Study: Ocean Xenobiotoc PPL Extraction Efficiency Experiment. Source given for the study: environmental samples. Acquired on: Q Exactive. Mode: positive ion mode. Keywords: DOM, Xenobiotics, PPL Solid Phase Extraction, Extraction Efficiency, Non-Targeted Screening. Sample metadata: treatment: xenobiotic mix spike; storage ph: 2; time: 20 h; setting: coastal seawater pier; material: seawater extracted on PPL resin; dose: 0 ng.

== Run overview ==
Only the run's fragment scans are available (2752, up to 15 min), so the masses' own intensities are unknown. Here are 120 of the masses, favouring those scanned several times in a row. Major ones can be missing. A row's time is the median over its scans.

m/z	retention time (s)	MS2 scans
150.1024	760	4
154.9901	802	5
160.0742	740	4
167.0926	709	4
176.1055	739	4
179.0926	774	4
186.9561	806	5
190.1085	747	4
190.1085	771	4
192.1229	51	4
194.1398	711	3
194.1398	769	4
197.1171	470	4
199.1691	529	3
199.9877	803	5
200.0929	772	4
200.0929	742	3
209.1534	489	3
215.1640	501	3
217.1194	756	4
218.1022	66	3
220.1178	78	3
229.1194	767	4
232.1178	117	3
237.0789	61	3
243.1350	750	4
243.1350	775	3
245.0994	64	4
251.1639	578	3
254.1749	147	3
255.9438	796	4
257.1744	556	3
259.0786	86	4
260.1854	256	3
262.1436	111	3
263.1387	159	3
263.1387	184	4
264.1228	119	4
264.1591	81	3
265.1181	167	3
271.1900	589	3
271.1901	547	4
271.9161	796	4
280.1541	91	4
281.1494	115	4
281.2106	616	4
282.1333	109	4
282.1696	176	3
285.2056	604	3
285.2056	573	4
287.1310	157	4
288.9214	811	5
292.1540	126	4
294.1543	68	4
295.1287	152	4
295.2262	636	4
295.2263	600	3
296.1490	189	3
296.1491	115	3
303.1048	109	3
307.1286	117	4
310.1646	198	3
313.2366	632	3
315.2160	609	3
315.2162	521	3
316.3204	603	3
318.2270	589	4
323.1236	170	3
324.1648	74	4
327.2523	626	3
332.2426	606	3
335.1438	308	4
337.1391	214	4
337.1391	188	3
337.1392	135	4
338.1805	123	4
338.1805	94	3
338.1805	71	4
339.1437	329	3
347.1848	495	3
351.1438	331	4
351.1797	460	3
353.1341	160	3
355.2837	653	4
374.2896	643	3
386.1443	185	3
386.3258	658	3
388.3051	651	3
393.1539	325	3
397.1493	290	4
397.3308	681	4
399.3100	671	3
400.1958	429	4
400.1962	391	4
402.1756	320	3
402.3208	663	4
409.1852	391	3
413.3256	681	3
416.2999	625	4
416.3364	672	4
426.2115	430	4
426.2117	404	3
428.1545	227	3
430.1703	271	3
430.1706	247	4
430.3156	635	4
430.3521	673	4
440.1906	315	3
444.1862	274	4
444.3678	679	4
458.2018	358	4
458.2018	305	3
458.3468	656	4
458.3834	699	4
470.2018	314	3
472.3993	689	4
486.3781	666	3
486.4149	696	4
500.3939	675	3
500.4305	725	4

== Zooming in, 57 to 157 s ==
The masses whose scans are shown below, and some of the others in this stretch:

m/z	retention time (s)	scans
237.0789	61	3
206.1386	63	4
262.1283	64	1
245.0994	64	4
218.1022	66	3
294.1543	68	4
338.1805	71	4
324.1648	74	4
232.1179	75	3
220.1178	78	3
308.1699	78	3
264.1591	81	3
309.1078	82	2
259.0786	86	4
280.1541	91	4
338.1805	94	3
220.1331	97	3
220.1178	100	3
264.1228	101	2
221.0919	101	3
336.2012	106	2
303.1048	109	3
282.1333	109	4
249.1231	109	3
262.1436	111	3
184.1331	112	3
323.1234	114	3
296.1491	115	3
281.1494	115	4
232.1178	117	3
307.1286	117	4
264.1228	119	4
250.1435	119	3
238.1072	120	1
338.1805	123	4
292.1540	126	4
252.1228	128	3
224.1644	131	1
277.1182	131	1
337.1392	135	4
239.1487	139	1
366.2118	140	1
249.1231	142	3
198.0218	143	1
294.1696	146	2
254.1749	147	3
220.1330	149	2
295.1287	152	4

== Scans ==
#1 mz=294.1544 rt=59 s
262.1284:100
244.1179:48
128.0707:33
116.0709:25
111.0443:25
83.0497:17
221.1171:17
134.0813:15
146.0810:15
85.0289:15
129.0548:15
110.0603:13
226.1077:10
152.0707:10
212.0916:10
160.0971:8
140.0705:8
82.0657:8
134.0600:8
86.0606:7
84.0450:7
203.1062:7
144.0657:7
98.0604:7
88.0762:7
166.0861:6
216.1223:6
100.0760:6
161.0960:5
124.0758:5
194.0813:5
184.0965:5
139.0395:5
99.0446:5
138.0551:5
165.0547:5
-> The ion is C12H24NO7+. (p = 1.00).
Peaks:
82.0657 = C5H8N+
83.0497 = C5H7O+
84.0450 = C4H6NO+
85.0289 = C4H5O2+
86.0606 = C4H8NO+
88.0762 = C4H10NO+
98.0604 = C5H8NO+
99.0446 = C5H7O2+
100.0760 = C5H10NO+
110.0603 = C6H8NO+
111.0443 = C6H7O2+
116.0709 = C5H10NO2+
124.0758 = C7H10NO+
128.0707 = C6H10NO2+
129.0548 = C6H9O3+
134.0600 = C8H8NO+
134.0813 = C5H12NO3+
138.0551 = C7H8NO2+
139.0395 = C7H7O3+
140.0705 = C7H10NO2+
144.0657 = C6H10NO3+
146.0810 = C6H12NO3+
152.0707 = C8H10NO2+
160.0971 = C7H14NO3+
161.0960 = C11H13O+
165.0547 = C9H9O3+
166.0861 = C9H12NO2+
184.0965 = C9H14NO3+
194.0813 = C10H12NO3+
212.0916 = C10H14NO4+
226.1077 = C11H16NO4+
244.1179 = C11H18NO5+
262.1284 = C11H20NO6+ (CH4O lost)

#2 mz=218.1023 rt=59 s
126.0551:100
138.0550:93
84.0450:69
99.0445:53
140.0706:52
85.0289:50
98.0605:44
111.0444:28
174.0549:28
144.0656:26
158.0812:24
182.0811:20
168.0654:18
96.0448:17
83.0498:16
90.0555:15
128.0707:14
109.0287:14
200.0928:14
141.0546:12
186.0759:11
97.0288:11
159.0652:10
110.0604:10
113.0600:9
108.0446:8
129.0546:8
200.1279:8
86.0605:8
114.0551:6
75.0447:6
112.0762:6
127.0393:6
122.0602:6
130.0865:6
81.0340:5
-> The ion is C9H16NO5+. (p = 1.00).
Peaks:
75.0447 = C3H7O2+
81.0340 = C5H5O+
83.0498 = C5H7O+
84.0450 = C4H6NO+
85.0289 = C4H5O2+
86.0605 = C4H8NO+
90.0555 = C3H8NO2+
96.0448 = C5H6NO+
97.0288 = C5H5O2+
98.0605 = C5H8NO+
99.0445 = C5H7O2+
108.0446 = C6H6NO+
109.0287 = C6H5O2+
110.0604 = C6H8NO+
111.0444 = C6H7O2+
112.0762 = C6H10NO+
113.0600 = C6H9O2+
114.0551 = C5H8NO2+
122.0602 = C7H8NO+
126.0551 = C6H8NO2+ (C3H8O3 lost)
127.0393 = C6H7O3+ (C3H9NO2 lost)
128.0707 = C6H10NO2+ (C3H6O3 lost)
129.0546 = C6H9O3+ (C3H7NO2 lost)
130.0865 = C6H12NO2+ (C3H4O3 lost)
138.0550 = C7H8NO2+
140.0706 = C7H10NO2+ (C2H6O3 lost)
141.0546 = C7H9O3+ (C2H7NO2 lost)
144.0656 = C6H10NO3+ (C3H6O2 lost)
158.0812 = C7H12NO3+ (C2H4O2 lost)
159.0652 = C7H11O4+ (C2H5NO lost)
168.0654 = C8H10NO3+
182.0811 = C9H12NO3+ (2 H2O lost)
186.0759 = C8H12NO4+ (CH4O lost)
200.0928 = C9H14NO4+ (H2O lost)

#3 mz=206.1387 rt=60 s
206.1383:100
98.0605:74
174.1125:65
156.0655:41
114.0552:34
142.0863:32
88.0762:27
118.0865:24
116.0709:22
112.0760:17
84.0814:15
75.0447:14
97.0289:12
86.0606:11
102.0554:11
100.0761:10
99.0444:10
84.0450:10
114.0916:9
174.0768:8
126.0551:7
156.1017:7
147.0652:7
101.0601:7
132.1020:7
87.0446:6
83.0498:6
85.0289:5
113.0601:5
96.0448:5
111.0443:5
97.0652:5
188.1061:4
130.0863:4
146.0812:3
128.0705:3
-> The ion is C9H20NO4+. (p = 0.94).
Peaks:
75.0447 = C3H7O2+
83.0498 = C5H7O+
84.0450 = C4H6NO+
84.0814 = C5H10N+
85.0289 = C4H5O2+
86.0606 = C4H8NO+
87.0446 = C4H7O2+
88.0762 = C4H10NO+
96.0448 = C5H6NO+
97.0289 = C5H5O2+
97.0652 = C6H9O+
98.0605 = C5H8NO+
99.0444 = C5H7O2+
100.0761 = C5H10NO+
101.0601 = C5H9O2+
102.0554 = C4H8NO2+
111.0443 = C6H7O2+
112.0760 = C6H10NO+
113.0601 = C6H9O2+
114.0916 = C6H12NO+ (C3H8O3 lost)
116.0709 = C5H10NO2+ (C4H10O2 lost)
118.0865 = C5H12NO2+ (C4H8O2 lost)
126.0551 = C6H8NO2+
130.0863 = C6H12NO2+ (C3H8O2 lost)
132.1020 = C6H14NO2+ (C3H6O2 lost)
142.0863 = C7H12NO2+
146.0812 = C6H12NO3+ (C3H8O lost)
147.0652 = C6H11O4+ (C3H9N lost)
156.1017 = C8H14NO2+
174.1125 = C8H16NO3+ (CH4O lost)
206.1383 = C9H20NO4+ precursor

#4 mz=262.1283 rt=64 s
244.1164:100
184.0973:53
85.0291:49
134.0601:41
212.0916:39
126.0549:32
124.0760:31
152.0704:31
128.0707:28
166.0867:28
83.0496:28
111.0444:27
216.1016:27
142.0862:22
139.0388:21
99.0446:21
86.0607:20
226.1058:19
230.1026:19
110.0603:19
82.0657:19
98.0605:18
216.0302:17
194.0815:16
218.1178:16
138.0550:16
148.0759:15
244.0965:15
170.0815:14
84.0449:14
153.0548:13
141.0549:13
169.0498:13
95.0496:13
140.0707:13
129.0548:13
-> Ion C11H20NO6+, likely [M+H]+ of C11H19NO6; structure open. (p = 0.74).
Peaks:
82.0657 = C5H8N+
83.0496 = C5H7O+
84.0449 = C4H6NO+
85.0291 = C4H5O2+
86.0607 = C4H8NO+
95.0496 = C6H7O+
98.0605 = C5H8NO+
99.0446 = C5H7O2+
110.0603 = C6H8NO+
111.0444 = C6H7O2+
124.0760 = C7H10NO+
126.0549 = C6H8NO2+
128.0707 = C6H10NO2+
129.0548 = C6H9O3+
134.0601 = C8H8NO+
138.0550 = C7H8NO2+
139.0388 = C7H7O3+
140.0707 = C7H10NO2+
141.0549 = C7H9O3+
142.0862 = C7H12NO2+
148.0759 = C9H10NO+
152.0704 = C8H10NO2+
153.0548 = C8H9O3+
166.0867 = C9H12NO2+
169.0498 = C8H9O4+
170.0815 = C8H12NO3+ (C3H8O3 lost)
184.0973 = C9H14NO3+ (C2H6O3 lost)
194.0815 = C10H12NO3+
212.0916 = C10H14NO4+
230.1026 = C10H16NO5+ (CH4O lost)

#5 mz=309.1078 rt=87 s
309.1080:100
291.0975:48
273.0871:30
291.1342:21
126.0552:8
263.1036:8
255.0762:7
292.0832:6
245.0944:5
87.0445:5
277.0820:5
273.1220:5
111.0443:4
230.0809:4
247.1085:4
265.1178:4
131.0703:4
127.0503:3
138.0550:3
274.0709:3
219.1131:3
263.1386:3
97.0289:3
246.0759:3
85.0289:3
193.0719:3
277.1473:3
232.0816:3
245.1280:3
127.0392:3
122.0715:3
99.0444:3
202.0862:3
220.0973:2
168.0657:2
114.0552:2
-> Ion C14H17N2O6+, likely [M+H]+ of C14H16N2O6; structure open. (p = 0.85).
Peaks:
85.0289 = C4H5O2+
87.0445 = C4H7O2+
97.0289 = C5H5O2+
99.0444 = C5H7O2+
111.0443 = C6H7O2+
114.0552 = C5H8NO2+
126.0552 = C6H8NO2+
127.0392 = C6H7O3+
127.0503 = C5H7N2O2+
131.0703 = C6H11O3+
138.0550 = C7H8NO2+
168.0657 = C8H10NO3+
193.0719 = C7H13O6+
202.0862 = C12H12NO2+
219.1131 = C12H15N2O2+ (C2H2O4 lost)
220.0973 = C12H14NO3+ (C2H3NO3 lost)
230.0809 = C13H12NO3+ (CH5NO3 lost)
232.0816 = C9H14NO6+ (C5H3N lost)
246.0759 = C13H12NO4+ (CH5NO2 lost)
247.1085 = C13H15N2O3+ (CH2O3 lost)
255.0762 = C14H11N2O3+ (3 H2O lost)
263.1036 = C13H15N2O4+ (CH2O2 lost)
273.0871 = C14H13N2O4+ (2 H2O lost)
274.0709 = C14H12NO5+ (H2O + NH3 lost)
277.0820 = C13H13N2O5+ (CH4O lost)
291.0975 = C14H15N2O5+ (H2O lost)
292.0832 = C14H14NO6+ (NH3 lost)
309.1080 = C14H17N2O6+ precursor

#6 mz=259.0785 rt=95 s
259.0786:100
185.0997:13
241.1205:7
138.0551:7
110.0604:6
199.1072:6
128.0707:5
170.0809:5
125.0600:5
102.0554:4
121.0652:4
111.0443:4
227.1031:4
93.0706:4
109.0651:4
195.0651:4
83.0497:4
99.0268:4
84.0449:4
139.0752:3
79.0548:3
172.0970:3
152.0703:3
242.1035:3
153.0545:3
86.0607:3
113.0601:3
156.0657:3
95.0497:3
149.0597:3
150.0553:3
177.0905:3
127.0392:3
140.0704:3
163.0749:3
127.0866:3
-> Small ions: 156.0657 C7H10NO3+, 138.0551 C7H8NO2+, 128.0707 C6H10NO2+, 127.0866 C6H11N2O+, 121.0652 C8H9O+, 113.0601 C6H9O2+, 110.0604 C6H8NO+, 109.0651 C7H9O+, 95.0497 C6H7O+, 93.0706 C7H9+, 83.0497 C5H7O+, 79.0548 C6H7+.

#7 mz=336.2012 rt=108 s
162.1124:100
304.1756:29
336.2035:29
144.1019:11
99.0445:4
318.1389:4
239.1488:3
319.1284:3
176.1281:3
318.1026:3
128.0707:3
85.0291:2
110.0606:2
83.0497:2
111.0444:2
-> Ion C15H30NO7+, likely [M+H]+ of C15H29NO7; structure open. (p = 0.72).
Peaks:
99.0445 = C5H7O2+
144.1019 = C7H14NO2+
162.1124 = C7H16NO3+
304.1756 = C14H26NO6+ (CH4O lost)
336.2035 = C15H30NO7+ precursor

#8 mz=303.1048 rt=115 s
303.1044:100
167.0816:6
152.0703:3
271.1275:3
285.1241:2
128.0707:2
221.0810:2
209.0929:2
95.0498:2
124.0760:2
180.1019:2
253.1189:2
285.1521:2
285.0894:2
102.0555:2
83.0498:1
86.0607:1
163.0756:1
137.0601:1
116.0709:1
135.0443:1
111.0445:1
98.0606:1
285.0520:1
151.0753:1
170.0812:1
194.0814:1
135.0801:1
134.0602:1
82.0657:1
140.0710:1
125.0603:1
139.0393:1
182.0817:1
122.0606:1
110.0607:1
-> Small ions: 170.0812 C8H12NO3+, 167.0816 C8H11N2O2+, 140.0710 C7H10NO2+, 139.0393 C7H7O3+, 137.0601 C8H9O2+, 128.0707 C6H10NO2+, 125.0603 C7H9O2+, 124.0760 C7H10NO+, 116.0709 C5H10NO2+, 111.0445 C6H7O2+, 102.0555 C4H8NO2+, 98.0606 C5H8NO+, 95.0498 C6H7O+, 86.0607 C4H8NO+, 83.0498 C5H7O+, 82.0657 C5H8N+.

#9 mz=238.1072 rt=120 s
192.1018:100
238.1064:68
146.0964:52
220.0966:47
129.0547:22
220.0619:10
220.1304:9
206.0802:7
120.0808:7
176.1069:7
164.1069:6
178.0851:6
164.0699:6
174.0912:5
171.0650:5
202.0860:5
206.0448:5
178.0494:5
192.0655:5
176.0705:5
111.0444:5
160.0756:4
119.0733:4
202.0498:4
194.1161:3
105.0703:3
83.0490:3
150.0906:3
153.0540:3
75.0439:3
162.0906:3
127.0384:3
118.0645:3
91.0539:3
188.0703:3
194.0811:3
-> Neutral losses: H2O to 220.0966, CH2O2 to 192.1018. Candidate ion formulas, none certain: C12H16NO4+ 0.94. If right, neutral C12H15NO4, [M+H]+. Assuming C12H16NO4+: fragment formulas: 220.0966 C12H14NO3+, 202.0860 C12H12NO2+, 192.1018 C11H14NO2+, 192.0655 C10H10NO3+, 178.0494 C9H8NO3+, 176.1069 C11H14NO+, 176.0705 C10H10NO2+, 174.0912 C11H12NO+, 171.0650 C8H11O4+, 164.1069 C10H14NO+, 160.0756 C10H10NO+, 146.0964 C10H12N+, 129.0547 C6H9O3+, 120.0808 C8H10N+, 111.0444 C6H7O2+. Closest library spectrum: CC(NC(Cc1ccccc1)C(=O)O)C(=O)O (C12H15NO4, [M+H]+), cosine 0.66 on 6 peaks; too weak to name it.

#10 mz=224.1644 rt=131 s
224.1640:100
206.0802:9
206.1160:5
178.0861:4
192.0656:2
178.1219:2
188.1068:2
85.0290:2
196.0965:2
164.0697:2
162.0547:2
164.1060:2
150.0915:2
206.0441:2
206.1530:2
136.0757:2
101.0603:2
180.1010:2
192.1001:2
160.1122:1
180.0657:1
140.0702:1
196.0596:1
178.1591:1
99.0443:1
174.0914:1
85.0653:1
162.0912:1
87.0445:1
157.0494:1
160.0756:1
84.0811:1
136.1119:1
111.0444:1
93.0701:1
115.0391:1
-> Tentative composition C13H22NO2+.

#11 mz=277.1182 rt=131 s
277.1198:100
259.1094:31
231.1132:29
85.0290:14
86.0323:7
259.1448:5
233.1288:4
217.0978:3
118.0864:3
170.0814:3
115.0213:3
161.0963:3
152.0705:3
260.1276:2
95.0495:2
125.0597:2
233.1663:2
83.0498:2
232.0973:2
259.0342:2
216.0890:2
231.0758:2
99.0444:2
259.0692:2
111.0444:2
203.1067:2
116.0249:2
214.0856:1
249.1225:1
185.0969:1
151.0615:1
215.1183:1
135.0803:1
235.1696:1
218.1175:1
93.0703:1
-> Tentative composition C14H17N2O4+. (p = 0.57).
Peaks:
83.0498 = C5H7O+
85.0290 = C4H5O2+
93.0703 = C7H9+
95.0495 = C6H7O+
99.0444 = C5H7O2+
111.0444 = C6H7O2+
118.0864 = C5H12NO2+
125.0597 = C7H9O2+
135.0803 = C9H11O+
152.0705 = C8H10NO2+
161.0963 = C11H13O+
170.0814 = C8H12NO3+
185.0969 = C13H13O+ (CH4N2O3 lost)
203.1067 = C13H15O2+ (CH2N2O2 lost)
215.1183 = C13H15N2O+ (CH2O3 lost)
217.0978 = C12H13N2O2+ (C2H4O2 lost)
218.1175 = C13H16NO2+ (CHNO2 lost)
231.1132 = C13H15N2O2+ (CH2O2 lost)
232.0973 = C13H14NO3+ (CH3NO lost)
233.1288 = C13H17N2O2+ (CO2 lost)
277.1198 = C14H17N2O4+ precursor

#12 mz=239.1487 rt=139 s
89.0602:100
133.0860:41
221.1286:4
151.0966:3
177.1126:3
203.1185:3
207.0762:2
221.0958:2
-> Likely pentaethylene glycol, OCCOCCOCCOCCOCCO (C10H22O6, [M+H]+). (p = 0.84).
Peaks:
89.0602 = C4H9O2+
Possible structures for C10H22O6 [M+H]+ (probability):
pentaethylene glycol, OCCOCCOCCOCCOCCO, p=84%
none of these, p=16%

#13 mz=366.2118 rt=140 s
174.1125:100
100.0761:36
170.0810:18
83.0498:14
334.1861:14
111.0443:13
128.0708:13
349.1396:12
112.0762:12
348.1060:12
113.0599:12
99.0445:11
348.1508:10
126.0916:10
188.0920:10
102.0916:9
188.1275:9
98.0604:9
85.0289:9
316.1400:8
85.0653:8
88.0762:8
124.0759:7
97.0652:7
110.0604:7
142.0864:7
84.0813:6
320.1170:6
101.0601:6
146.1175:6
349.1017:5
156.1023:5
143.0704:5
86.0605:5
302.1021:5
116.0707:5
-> Ion C16H32NO8+, likely [M+H]+ of C16H31NO8; structure open. (p = 0.89). Class: Organooxygen compounds.
Peaks:
83.0498 = C5H7O+
84.0813 = C5H10N+
85.0289 = C4H5O2+
85.0653 = C5H9O+
86.0605 = C4H8NO+
88.0762 = C4H10NO+
97.0652 = C6H9O+
98.0604 = C5H8NO+
99.0445 = C5H7O2+
100.0761 = C5H10NO+
101.0601 = C5H9O2+
102.0916 = C5H12NO+
110.0604 = C6H8NO+
111.0443 = C6H7O2+
112.0762 = C6H10NO+
113.0599 = C6H9O2+
116.0707 = C5H10NO2+
124.0759 = C7H10NO+
126.0916 = C7H12NO+
128.0708 = C6H10NO2+
142.0864 = C7H12NO2+
143.0704 = C7H11O3+
146.1175 = C7H16NO2+
156.1023 = C8H14NO2+
170.0810 = C8H12NO3+
174.1125 = C8H16NO3+
188.0920 = C8H14NO4+
334.1861 = C15H28NO7+ (CH4O lost)

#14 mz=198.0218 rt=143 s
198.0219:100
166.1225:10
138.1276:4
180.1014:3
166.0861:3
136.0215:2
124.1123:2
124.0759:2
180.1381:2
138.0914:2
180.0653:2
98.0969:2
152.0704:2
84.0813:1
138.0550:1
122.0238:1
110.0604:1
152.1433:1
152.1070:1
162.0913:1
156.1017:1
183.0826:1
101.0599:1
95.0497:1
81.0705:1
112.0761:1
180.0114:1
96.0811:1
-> Small ions: 138.0550 C7H8NO2+, 110.0604 C6H8NO+, 95.0497 C6H7O+.

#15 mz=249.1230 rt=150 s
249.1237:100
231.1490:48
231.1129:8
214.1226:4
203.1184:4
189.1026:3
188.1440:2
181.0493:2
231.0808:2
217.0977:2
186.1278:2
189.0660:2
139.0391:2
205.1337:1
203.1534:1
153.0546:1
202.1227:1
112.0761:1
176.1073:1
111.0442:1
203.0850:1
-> The ion is C13H17N2O3+.

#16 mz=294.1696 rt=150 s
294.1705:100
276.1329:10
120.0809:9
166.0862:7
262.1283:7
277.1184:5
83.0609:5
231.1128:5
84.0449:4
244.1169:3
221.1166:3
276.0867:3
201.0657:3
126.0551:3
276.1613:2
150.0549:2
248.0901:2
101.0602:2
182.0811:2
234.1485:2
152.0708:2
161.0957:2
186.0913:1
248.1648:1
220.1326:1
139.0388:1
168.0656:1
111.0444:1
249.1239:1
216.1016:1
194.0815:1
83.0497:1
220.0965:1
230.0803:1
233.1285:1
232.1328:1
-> Tentative composition C16H24NO4+.

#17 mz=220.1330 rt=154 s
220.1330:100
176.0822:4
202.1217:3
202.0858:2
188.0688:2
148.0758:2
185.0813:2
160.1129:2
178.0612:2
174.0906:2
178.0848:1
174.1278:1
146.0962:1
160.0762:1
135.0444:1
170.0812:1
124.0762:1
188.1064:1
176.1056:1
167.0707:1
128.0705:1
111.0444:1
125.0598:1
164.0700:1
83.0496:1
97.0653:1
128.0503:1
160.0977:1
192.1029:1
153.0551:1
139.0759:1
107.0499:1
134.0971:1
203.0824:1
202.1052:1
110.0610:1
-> Ion C13H18NO2+, likely [M+H]+ of C13H17NO2; structure open.

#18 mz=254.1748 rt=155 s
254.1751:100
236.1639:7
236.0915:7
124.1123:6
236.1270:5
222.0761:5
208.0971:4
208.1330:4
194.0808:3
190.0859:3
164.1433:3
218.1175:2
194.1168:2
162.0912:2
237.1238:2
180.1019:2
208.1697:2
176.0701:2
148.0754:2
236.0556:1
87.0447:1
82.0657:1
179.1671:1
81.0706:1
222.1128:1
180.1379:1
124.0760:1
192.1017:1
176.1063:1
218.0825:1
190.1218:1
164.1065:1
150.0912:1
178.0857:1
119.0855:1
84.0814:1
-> The ion is C14H24NO3+.

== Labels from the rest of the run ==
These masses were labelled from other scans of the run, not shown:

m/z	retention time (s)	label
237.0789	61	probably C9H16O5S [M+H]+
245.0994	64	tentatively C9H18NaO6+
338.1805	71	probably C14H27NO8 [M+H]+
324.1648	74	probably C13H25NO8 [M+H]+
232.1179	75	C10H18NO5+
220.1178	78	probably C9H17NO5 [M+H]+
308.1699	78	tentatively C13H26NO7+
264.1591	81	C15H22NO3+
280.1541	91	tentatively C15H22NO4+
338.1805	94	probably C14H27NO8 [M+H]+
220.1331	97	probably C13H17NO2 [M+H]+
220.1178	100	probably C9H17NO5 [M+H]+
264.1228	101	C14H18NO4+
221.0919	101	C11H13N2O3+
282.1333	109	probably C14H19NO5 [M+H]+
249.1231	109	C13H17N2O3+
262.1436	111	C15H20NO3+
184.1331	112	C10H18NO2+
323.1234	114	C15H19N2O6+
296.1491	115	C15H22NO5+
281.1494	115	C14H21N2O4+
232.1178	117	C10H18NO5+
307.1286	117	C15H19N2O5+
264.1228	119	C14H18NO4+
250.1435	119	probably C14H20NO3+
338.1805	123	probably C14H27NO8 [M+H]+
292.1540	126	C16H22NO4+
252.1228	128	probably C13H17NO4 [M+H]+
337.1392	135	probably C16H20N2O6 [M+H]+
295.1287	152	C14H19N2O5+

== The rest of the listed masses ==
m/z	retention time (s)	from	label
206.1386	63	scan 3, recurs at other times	C9H20NO4+ (perhaps background, or a peak's tail)
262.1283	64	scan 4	probably C11H19NO6 [M+H]+
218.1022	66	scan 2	C9H16NO5+
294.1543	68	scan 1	C12H24NO7+
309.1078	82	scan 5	probably C14H16N2O6 [M+H]+
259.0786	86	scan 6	unknown
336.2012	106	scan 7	probably C15H29NO7 [M+H]+
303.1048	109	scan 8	unknown
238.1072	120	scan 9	unknown
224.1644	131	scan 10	tentatively C13H22NO2+
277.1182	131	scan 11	tentatively C14H17N2O4+
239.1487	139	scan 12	likely pentaethylene glycol, C10H22O6 [M+H]+, usually a lab contaminant
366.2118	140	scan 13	probably C16H31NO8 [M+H]+
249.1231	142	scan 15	probably C13H17N2O3+
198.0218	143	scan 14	unknown
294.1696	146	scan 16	tentatively C16H24NO4+
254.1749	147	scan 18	probably C14H24NO3+
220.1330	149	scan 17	probably C13H17NO2 [M+H]+